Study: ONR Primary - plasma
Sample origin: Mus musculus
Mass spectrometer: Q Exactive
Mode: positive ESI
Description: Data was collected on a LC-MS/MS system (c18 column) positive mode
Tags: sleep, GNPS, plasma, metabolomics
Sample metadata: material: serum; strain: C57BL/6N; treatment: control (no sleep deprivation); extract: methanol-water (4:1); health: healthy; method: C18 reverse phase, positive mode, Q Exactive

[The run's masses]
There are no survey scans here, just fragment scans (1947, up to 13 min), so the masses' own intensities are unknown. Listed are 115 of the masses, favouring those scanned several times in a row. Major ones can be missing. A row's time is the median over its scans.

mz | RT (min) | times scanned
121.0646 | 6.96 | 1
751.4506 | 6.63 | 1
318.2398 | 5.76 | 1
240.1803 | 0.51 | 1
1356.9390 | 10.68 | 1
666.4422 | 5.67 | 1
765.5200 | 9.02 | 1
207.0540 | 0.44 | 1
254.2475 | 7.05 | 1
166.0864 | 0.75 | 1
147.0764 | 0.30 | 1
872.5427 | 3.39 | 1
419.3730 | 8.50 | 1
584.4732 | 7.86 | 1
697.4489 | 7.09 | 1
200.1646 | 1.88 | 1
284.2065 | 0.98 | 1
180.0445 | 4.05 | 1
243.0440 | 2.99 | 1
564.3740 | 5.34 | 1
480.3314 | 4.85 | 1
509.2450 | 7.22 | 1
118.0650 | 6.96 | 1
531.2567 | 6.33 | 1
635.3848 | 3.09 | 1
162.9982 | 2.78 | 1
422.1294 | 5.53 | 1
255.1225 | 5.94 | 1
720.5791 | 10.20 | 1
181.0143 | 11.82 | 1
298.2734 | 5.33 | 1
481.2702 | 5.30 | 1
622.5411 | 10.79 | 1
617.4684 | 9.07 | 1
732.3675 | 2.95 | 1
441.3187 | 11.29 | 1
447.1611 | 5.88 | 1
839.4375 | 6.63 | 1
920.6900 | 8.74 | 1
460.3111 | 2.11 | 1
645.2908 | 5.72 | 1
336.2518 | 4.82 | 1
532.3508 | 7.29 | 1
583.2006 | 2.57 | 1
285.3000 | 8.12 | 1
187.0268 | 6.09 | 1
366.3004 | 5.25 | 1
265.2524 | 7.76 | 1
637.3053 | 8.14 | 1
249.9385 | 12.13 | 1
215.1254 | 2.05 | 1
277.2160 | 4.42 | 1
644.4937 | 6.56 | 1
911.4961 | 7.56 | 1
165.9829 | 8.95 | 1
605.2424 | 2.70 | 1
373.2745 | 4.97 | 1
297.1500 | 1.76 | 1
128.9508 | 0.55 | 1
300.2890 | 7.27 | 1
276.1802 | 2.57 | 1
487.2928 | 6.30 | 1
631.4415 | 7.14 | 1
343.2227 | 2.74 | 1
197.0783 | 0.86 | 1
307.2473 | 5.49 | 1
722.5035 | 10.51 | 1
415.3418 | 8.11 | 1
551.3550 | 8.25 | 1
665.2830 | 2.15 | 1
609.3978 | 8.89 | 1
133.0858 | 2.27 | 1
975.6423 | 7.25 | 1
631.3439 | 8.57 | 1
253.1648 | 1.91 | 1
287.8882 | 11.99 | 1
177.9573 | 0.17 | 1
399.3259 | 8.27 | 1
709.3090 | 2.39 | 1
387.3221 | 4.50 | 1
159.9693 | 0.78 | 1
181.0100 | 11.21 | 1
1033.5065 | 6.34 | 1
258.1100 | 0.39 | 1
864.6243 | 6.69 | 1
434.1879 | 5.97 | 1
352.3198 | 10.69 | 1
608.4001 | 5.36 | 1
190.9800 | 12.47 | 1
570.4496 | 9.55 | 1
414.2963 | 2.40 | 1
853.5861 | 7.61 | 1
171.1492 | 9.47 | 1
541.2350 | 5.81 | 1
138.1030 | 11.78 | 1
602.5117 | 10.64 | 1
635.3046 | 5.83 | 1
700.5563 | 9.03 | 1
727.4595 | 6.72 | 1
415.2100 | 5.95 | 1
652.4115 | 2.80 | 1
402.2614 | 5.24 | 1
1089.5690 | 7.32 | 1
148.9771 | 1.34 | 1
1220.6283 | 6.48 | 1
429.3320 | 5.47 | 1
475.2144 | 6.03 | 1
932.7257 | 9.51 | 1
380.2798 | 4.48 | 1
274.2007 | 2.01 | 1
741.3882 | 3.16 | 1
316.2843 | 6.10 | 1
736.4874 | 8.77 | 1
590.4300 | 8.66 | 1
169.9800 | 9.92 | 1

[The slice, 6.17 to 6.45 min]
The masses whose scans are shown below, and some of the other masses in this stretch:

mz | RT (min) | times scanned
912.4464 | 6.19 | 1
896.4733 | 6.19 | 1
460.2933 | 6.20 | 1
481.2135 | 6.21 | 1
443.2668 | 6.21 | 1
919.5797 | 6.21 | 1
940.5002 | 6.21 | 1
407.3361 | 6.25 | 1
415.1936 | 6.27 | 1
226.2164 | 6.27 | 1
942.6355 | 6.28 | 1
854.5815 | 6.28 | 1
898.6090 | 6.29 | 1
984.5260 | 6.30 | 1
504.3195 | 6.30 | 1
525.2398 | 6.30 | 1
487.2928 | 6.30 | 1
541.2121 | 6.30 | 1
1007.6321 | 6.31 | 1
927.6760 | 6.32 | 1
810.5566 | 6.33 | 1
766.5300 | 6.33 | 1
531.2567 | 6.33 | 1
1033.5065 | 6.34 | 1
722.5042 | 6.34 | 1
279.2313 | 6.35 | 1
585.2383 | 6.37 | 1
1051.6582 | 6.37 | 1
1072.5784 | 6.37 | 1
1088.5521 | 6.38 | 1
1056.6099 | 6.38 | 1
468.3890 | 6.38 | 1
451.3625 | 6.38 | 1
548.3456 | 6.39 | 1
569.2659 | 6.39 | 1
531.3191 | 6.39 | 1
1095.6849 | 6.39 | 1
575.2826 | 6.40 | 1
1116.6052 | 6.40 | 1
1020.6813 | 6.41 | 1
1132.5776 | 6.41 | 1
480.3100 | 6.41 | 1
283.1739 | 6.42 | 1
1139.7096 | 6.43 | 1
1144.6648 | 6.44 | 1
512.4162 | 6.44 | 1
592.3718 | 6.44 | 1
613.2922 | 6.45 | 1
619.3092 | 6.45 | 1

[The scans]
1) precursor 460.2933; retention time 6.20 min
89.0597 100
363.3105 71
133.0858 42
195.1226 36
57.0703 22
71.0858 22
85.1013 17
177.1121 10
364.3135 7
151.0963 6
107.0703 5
[M+NH4]+ of C20H42O8S; a weak lead is CCCCCCCCCCCCOCCOCCOCCOCCOS(=O)(=O)O or something close to it. Likely class: Organic sulfuric acids and derivatives.
Assigned peaks:
57.0703 C4H9+
71.0858 C5H11+
85.1013 C6H13+
89.0597 C4H9O2+
107.0703 C4H11O3+
151.0963 C6H15O4+
177.1121 C8H17O4+
195.1226 C8H19O5+
363.3105 C20H43O5+

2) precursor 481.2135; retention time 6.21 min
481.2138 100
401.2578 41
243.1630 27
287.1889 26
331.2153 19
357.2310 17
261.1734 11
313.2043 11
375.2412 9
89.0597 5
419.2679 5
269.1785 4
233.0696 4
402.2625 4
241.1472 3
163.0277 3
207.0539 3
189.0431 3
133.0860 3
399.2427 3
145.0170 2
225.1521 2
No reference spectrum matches. No confident formula. Neutral losses: SO3 to 401.2578. Low-mass fragments fit 89.0597 C4H9O2+.

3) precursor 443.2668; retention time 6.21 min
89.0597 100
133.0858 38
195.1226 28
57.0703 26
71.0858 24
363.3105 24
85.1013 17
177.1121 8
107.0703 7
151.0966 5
Appears at about the same time as scan 1, and together they fit one molecule, C20H42O8S, as [M+NH4]+ there and [M+H]+ here. [M+H]+ of C20H42O8S; probably CCCCCCCCCCCCOCCOCCOCCOCCOS(=O)(=O)O or a near isomer.
Assigned peaks:
57.0703 C4H9+
71.0858 C5H11+
85.1013 C6H13+
89.0597 C4H9O2+
107.0703 C4H11O3+
151.0966 C6H15O4+
177.1121 C8H17O4+
195.1226 C8H19O5+
363.3105 C20H43O5+

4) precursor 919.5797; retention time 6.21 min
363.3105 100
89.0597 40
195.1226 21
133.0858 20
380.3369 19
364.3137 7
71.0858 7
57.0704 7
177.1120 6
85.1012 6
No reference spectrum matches. No confident formula. Low-mass fragments fit 89.0597 C4H9O2+, 85.1012 C6H13+, 71.0858 C5H11+, 57.0704 C4H9+. Commonly read as 89.0597 (polyethylene glycol unit), though other structures fit.

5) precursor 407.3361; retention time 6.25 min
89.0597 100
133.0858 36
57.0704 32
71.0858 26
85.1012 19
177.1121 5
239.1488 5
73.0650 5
The ion is C22H47O6+.
Assigned peaks:
57.0704 C4H9+
71.0858 C5H11+
73.0650 C4H9O+
85.1012 C6H13+
239.1488 C10H23O6+

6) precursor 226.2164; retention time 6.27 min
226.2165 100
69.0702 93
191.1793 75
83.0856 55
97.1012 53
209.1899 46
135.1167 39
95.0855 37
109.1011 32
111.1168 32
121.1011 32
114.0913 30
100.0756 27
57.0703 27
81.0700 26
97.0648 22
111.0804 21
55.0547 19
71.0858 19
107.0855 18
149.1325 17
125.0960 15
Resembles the [M+H]+ spectrum of FA 18:1 amide (m/z 282.2791); the precursor differs by -C4H8. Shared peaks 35, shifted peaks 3. So [M+H]+ of C14H27NO. Suggests C4H8 fewer (shorter chain).
Assigned peaks:
55.0547 C4H7+
57.0703 C4H9+
69.0702 C5H9+
71.0858 C5H11+
81.0700 C6H9+
83.0856 C6H11+
95.0855 C7H11+
97.0648 C6H9O+
97.1012 C7H13+
100.0756 C5H10NO+
107.0855 C8H11+
109.1011 C8H13+
111.0804 C7H11O+
111.1168 C8H15+
114.0913 C6H12NO+
121.1011 C9H13+
125.0960 C8H13O+
149.1325 C11H17+
191.1793 C14H23+
209.1899 C14H25O+
226.2165 precursor

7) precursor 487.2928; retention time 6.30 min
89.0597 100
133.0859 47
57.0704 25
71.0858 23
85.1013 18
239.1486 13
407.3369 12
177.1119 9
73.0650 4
[M+H]+ of C22H46O9S; a weak lead is C12-alkyl-5-ethoxy-sulfate, CCCCCCCCCCCCOCCOCCOCCOCCOCCOS(=O)(=O)O or something close to it. Likely class: Organic sulfuric acids and derivatives.
Assigned peaks:
57.0704 C4H9+
71.0858 C5H11+
73.0650 C4H9O+
85.1013 C6H13+
89.0597 C4H9O2+
177.1119 C8H17O4+
239.1486 C10H23O6+
407.3369 C22H47O6+

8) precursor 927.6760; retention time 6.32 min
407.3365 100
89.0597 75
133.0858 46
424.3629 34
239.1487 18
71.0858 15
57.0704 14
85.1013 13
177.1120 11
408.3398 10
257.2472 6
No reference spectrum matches. No confident formula. Low-mass fragments fit 89.0597 C4H9O2+, 85.1013 C6H13+, 71.0858 C5H11+, 57.0704 C4H9+. Commonly read as 89.0597 (polyethylene glycol unit), though other structures fit.

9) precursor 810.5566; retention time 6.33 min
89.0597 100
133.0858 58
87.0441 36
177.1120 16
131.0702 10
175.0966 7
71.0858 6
C41H80NO14+; most likely C41H76O14 as [M+NH4]+. No structure assigned.
Ranked candidates for C41H76O14 [M+NH4]+:
CCCCCCCCCc1ccc(OCCOCCOCCOCCOCCOCCOCCOCCOCCOCCOCCOCCOCCO)cc1: 44%
CCCCCC(C)(CC)c1ccc(OCCOCCOCCOCCOCCOCCOCCOCCOCCOCCOCCOCCOCCO)cc1: 4%
CCCCCCC(C)(C)c1ccc(OCCOCCOCCOCCOCCOCCOCCOCCOCCOCCOCCOCCOCCO)cc1: 4%
CCC(C)CCC(CC)c1ccc(OCCOCCOCCOCCOCCOCCOCCOCCOCCOCCOCCOCCOCCO)cc1: 3%
not listed: 45%
Assigned peaks:
71.0858 C5H11+
87.0441 C4H7O2+
89.0597 C4H9O2+
131.0702 C6H11O3+
175.0966 C8H15O4+
177.1120 C8H17O4+

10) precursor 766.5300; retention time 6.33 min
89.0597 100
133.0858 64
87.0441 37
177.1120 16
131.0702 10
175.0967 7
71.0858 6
Tentatively CCCCCCCCCc1ccc(OCCOCCOCCOCCOCCOCCOCCOCCOCCOCCOCCOCCO)cc1 (C39H72O13, [M+NH4]+).
Ranked candidates for C39H72O13 [M+NH4]+:
CCCCCCCCCc1ccc(OCCOCCOCCOCCOCCOCCOCCOCCOCCOCCOCCOCCO)cc1: 54%
not listed: 46%
Assigned peaks:
71.0858 C5H11+
87.0441 C4H7O2+
89.0597 C4H9O2+
131.0702 C6H11O3+
175.0967 C8H15O4+
177.1120 C8H17O4+

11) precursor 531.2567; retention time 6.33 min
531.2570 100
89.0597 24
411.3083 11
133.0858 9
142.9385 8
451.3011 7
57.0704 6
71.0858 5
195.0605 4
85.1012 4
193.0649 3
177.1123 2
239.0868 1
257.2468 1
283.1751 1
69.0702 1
Appears at about the same time as scan 7, and together they fit one molecule, C22H46O9S, as [M+H]+ there and [M+2Na-H]+ here. From this scan alone: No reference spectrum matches. No confident formula. Neutral losses: SO3 to 451.3011. Low-mass fragments fit 89.0597 C4H9O2+, 85.1012 C6H13+, 71.0858 C5H11+, 57.0704 C4H9+. Commonly read as 89.0597 (polyethylene glycol unit), though other structures fit.

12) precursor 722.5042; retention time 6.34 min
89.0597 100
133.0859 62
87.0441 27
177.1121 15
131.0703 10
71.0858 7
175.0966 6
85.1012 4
C37H72NO12+; most likely C37H68O12 as [M+NH4]+. No structure assigned.
Ranked candidates for C37H68O12 [M+NH4]+:
CCCCCCCCCc1ccc(OCCOCCOCCOCCOCCOCCOCCOCCOCCOCCOCCO)cc1: 50%
not listed: 50%
Assigned peaks:
71.0858 C5H11+
85.1012 C6H13+
87.0441 C4H7O2+
89.0597 C4H9O2+
131.0703 C6H11O3+
175.0966 C8H15O4+
177.1121 C8H17O4+

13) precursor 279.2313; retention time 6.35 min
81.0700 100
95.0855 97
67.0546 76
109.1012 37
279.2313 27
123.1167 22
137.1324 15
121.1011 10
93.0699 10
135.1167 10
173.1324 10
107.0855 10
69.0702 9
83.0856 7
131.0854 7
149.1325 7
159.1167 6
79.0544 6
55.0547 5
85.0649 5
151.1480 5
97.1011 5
The ion is C18H31O2+.
Assigned peaks:
55.0547 C4H7+
67.0546 C5H7+
69.0702 C5H9+
79.0544 C6H7+
81.0700 C6H9+
83.0856 C6H11+
85.0649 C5H9O+
93.0699 C7H9+
95.0855 C7H11+
97.1011 C7H13+
107.0855 C8H11+
109.1012 C8H13+
121.1011 C9H13+
123.1167 C9H15+
131.0854 C10H11+
135.1167 C10H15+
137.1324 C10H17+
149.1325 C11H17+
151.1480 C11H19+
279.2313 precursor

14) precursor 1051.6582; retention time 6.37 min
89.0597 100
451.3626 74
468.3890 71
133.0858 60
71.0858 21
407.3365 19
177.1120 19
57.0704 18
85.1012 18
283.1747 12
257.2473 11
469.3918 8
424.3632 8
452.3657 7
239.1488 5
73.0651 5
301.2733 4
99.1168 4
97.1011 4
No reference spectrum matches. No confident formula. Low-mass fragments fit 89.0597 C4H9O2+, 85.1012 C6H13+, 73.0651 C4H9O+, 71.0858 C5H11+, 57.0704 C4H9+. Commonly read as 89.0597 (polyethylene glycol unit), though other structures fit.

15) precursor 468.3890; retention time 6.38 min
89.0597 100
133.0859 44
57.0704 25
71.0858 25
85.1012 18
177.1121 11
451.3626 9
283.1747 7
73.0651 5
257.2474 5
[M+NH4]+ of C24H50O7; a weak lead is Hexaethylene glycol monododecyl ether, CCCCCCCCCCCCOCCOCCOCCOCCOCCOCCO or something close to it.
Assigned peaks:
57.0704 C4H9+
71.0858 C5H11+
73.0651 C4H9O+
85.1012 C6H13+
257.2474 C16H33O2+
283.1747 C12H27O7+
451.3626 C24H51O7+

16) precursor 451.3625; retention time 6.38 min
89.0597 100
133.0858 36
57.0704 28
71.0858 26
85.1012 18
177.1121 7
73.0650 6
Appears at about the same time as scan 15, and together they fit one molecule, C24H50O7, as [M+NH4]+ there and [M+H]+ here. That would make the ion C24H51O7+.
Assigned peaks:
57.0704 C4H9+
71.0858 C5H11+
73.0650 C4H9O+
85.1012 C6H13+

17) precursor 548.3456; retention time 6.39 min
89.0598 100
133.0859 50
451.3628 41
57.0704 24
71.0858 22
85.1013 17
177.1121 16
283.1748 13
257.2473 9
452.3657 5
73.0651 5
[M+NH4]+ of C24H50O10S; a weak lead is CCCCCCCCCCCCOCCOCCOCCOCCOCCOCCOS(=O)(=O)O or something close to it.
Assigned peaks:
57.0704 C4H9+
71.0858 C5H11+
73.0651 C4H9O+
85.1013 C6H13+
89.0598 C4H9O2+
177.1121 C8H17O4+
257.2473 C16H33O2+
283.1748 C12H27O7+
451.3628 C24H51O7+

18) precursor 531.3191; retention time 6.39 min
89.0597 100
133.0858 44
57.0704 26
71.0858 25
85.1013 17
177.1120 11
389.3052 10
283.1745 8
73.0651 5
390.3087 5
Elutes with scan 17, and together they fit one molecule, C24H50O10S, as [M+NH4]+ there and [M+H]+ here. [M+H]+ of C24H50O10S; a weak lead is CCCCCCCCCCCCOCCOCCOCCOCCOCCOCCOS(=O)(=O)O or something close to it.
Assigned peaks:
57.0704 C4H9+
71.0858 C5H11+
73.0651 C4H9O+
85.1013 C6H13+
89.0597 C4H9O2+
177.1120 C8H17O4+
283.1745 C12H27O7+

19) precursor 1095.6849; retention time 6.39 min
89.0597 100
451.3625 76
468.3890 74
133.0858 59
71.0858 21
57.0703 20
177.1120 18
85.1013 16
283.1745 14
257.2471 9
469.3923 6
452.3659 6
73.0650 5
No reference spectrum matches. No confident formula. Low-mass fragments fit 89.0597 C4H9O2+, 85.1013 C6H13+, 71.0858 C5H11+, 57.0703 C4H9+. Commonly read as 89.0597 (polyethylene glycol unit), though other structures fit.

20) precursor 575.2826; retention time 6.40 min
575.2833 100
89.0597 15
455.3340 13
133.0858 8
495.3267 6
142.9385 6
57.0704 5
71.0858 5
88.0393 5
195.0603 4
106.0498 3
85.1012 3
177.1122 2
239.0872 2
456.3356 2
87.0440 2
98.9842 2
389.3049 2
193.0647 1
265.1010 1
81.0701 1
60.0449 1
Elutes with scan 17, and together they fit one molecule, C24H50O10S, as [M+NH4]+ there and [M+2Na-H]+ here. Going by this scan only: Ion formula probably C27H39N6O8+. This spectrum alone may not be enough to confirm it.
Ranked candidates for C27H38N6O8 [M+H]+:
NC(=O)CCC(NC(=O)C1CCCN1C(=O)C1CCCN1C(=O)C(N)Cc1ccccc1)C(=O)NC(CO)C(=O)O: 34%
not listed: 66%
Assigned peaks:
57.0704 C4H9+
60.0449 C2H6NO+
71.0858 C5H11+
81.0701 C6H9+
85.1012 C6H13+
87.0440 C4H7O2+
88.0393 C3H6NO2+
106.0498 C3H8NO3+
193.0647 C14H9O+
195.0603 C5H11N2O6+
239.0872 C7H15N2O7+
265.1010 C21H13+
575.2833 precursor

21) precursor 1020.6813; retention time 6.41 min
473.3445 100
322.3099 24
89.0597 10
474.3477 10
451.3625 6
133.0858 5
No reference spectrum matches. No confident formula. Low-mass fragments fit 89.0597 C4H9O2+.

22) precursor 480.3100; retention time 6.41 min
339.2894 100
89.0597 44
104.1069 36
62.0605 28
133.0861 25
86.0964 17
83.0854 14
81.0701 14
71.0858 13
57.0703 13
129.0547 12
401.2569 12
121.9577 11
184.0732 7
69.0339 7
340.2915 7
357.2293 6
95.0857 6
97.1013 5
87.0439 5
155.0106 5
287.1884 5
Ion formula probably C23H47NO7P+. This scan alone may not settle the call.
Assigned peaks:
57.0703 C4H9+
62.0605 C2H8NO+
69.0339 C4H5O+
71.0858 C5H11+
81.0701 C6H9+
83.0854 C6H11+
86.0964 C5H12N+
87.0439 C4H7O2+
89.0597 C4H9O2+
95.0857 C7H11+
97.1013 C7H13+
104.1069 C5H14NO+
129.0547 C6H9O3+
155.0106 C3H8O5P+
184.0732 C5H15NO4P+
339.2894 C21H39O3+

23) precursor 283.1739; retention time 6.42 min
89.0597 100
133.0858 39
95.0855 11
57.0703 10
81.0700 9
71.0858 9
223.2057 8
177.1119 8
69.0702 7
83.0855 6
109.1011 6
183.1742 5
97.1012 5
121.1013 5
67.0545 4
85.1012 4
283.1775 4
Ion formula probably C12H27O7+. May be an in-source fragment.
Assigned peaks:
57.0703 C4H9+
67.0545 C5H7+
69.0702 C5H9+
71.0858 C5H11+
81.0700 C6H9+
83.0855 C6H11+
85.1012 C6H13+
89.0597 C4H9O2+
95.0855 C7H11+
97.1012 C7H13+
109.1011 C8H13+
121.1013 C9H13+
177.1119 C8H17O4+
283.1775 precursor

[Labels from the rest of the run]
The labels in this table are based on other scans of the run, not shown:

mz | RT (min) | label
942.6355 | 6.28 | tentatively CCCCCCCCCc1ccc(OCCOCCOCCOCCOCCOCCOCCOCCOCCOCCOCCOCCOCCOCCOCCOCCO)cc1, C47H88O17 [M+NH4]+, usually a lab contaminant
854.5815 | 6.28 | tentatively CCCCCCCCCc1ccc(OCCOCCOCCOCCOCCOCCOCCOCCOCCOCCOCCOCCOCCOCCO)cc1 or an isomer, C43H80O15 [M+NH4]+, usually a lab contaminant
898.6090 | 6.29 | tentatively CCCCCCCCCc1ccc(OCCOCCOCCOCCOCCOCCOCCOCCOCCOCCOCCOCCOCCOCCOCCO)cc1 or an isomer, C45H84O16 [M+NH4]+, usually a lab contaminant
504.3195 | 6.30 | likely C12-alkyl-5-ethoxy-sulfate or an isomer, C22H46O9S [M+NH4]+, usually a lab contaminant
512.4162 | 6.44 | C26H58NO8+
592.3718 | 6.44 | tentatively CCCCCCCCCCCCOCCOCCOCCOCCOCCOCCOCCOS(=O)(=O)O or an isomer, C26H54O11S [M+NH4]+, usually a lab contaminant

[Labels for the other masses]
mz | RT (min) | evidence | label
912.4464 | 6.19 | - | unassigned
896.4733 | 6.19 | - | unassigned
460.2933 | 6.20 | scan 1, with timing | probably [M+NH4]+ of the molecule that gives 443.2668 (likely CCCCCCCCCCCCOCCOCCOCCOCCOS(=O)(=O)O or an isomer), usually a lab contaminant
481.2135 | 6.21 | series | probably an ethoxylated polymer, in a series 44.026 Da apart in neutral mass
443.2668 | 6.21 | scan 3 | likely CCCCCCCCCCCCOCCOCCOCCOCCOS(=O)(=O)O or an isomer, C20H42O8S [M+H]+, usually a lab contaminant
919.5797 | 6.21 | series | probably an ethoxylated polymer, in a series 44.026 Da apart in neutral mass
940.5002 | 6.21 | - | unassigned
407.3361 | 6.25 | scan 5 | C22H47O6+, in a PEG-type series, so probably a contaminant
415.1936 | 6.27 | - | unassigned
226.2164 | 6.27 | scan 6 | probably C14H27NO [M+H]+
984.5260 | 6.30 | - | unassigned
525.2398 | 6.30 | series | probably an ethoxylated polymer, in a series 44.026 Da apart in neutral mass
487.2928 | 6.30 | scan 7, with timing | probably [M+H]+ of the molecule that gives 504.3195 (likely C12-alkyl-5-ethoxy-sulfate or an isomer), usually a lab contaminant
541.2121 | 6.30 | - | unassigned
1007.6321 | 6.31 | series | probably an ethoxylated polymer, in a series 44.026 Da apart in neutral mass
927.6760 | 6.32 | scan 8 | unassigned
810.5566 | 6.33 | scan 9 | probably C41H76O14 [M+NH4]+, in a PEG-type series, so probably a contaminant
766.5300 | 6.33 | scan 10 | tentatively CCCCCCCCCc1ccc(OCCOCCOCCOCCOCCOCCOCCOCCOCCOCCOCCOCCO)cc1, C39H72O13 [M+NH4]+, usually a lab contaminant
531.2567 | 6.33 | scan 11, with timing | probably [M+2Na-H]+ of the molecule that gives 504.3195 (likely C12-alkyl-5-ethoxy-sulfate or an isomer), usually a lab contaminant
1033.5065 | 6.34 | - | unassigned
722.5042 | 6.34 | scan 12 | probably C37H68O12 [M+NH4]+, in a PEG-type series, so probably a contaminant
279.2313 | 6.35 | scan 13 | C18H31O2+
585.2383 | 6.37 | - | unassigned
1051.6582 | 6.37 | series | probably an ethoxylated polymer, in a series 44.026 Da apart in neutral mass
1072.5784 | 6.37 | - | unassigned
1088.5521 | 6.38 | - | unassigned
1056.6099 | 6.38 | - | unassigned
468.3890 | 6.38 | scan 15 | tentatively Hexaethylene glycol monododecyl ether or an isomer, C24H50O7 [M+NH4]+, usually a lab contaminant
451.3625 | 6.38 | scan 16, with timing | probably [M+H]+ of the molecule that gives 468.3890 (tentatively Hexaethylene glycol monododecyl ether or an isomer), usually a lab contaminant
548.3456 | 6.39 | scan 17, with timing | probably [M+NH4]+ of the molecule that gives 531.3191 (tentatively CCCCCCCCCCCCOCCOCCOCCOCCOCCOCCOS(=O)(=O)O or an isomer), usually a lab contaminant
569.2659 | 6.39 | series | probably an ethoxylated polymer, in a series 44.026 Da apart in neutral mass
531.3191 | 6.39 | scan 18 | tentatively CCCCCCCCCCCCOCCOCCOCCOCCOCCOCCOS(=O)(=O)O or an isomer, C24H50O10S [M+H]+, usually a lab contaminant
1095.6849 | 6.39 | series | probably an ethoxylated polymer, in a series 44.026 Da apart in neutral mass
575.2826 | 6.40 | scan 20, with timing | tentatively C27H39N6O8+, though it may just be [M+2Na-H]+ of the molecule that gives 531.3191 (tentatively CCCCCCCCCCCCOCCOCCOCCOCCOCCOCCOS(=O)(=O)O or an isomer), usually a lab contaminant
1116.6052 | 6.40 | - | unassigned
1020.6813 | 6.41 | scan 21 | unassigned
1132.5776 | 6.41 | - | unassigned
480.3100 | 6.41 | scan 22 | tentatively C23H47NO7P+
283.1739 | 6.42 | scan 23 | tentatively C12H27O7+
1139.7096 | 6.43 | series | probably an ethoxylated polymer, in a series 44.026 Da apart in neutral mass
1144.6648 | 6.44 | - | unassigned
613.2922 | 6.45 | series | probably an ethoxylated polymer, in a series 44.026 Da apart in neutral mass
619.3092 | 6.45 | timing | probably [M+2Na-H]+ of the molecule that gives 592.3718 (tentatively CCCCCCCCCCCCOCCOCCOCCOCCOCCOCCOCCOS(=O)(=O)O or an isomer), usually a lab contaminant

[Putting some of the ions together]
- At 6.21 min, 2 masses probably come from one molecule, likely CCCCCCCCCCCCOCCOCCOCCOCCOS(=O)(=O)O or an isomer (C20H42O8S), usually a lab contaminant: 443.2668 [M+H]+ and 460.2933 [M+NH4]+.
- At 6.30 min, 3 masses probably come from one molecule, likely C12-alkyl-5-ethoxy-sulfate or an isomer (C22H46O9S), usually a lab contaminant: 504.3195 [M+NH4]+, 487.2928 [M+H]+ and 531.2567 [M+2Na-H]+.
- At 6.38 min, 2 masses probably come from one molecule, tentatively Hexaethylene glycol monododecyl ether or an isomer (C24H50O7), usually a lab contaminant: 468.3890 [M+NH4]+ and 451.3625 [M+H]+.
- At 6.39 min, 2 masses probably come from one molecule, tentatively CCCCCCCCCCCCOCCOCCOCCOCCOCCOCCOS(=O)(=O)O or an isomer (C24H50O10S), usually a lab contaminant: 531.3191 [M+H]+ and 548.3456 [M+NH4]+.
- At 6.44 min, 2 masses probably come from one molecule, tentatively CCCCCCCCCCCCOCCOCCOCCOCCOCCOCCOCCOS(=O)(=O)O or an isomer (C26H54O11S), usually a lab contaminant: 592.3718 [M+NH4]+ and 619.3092 [M+2Na-H]+.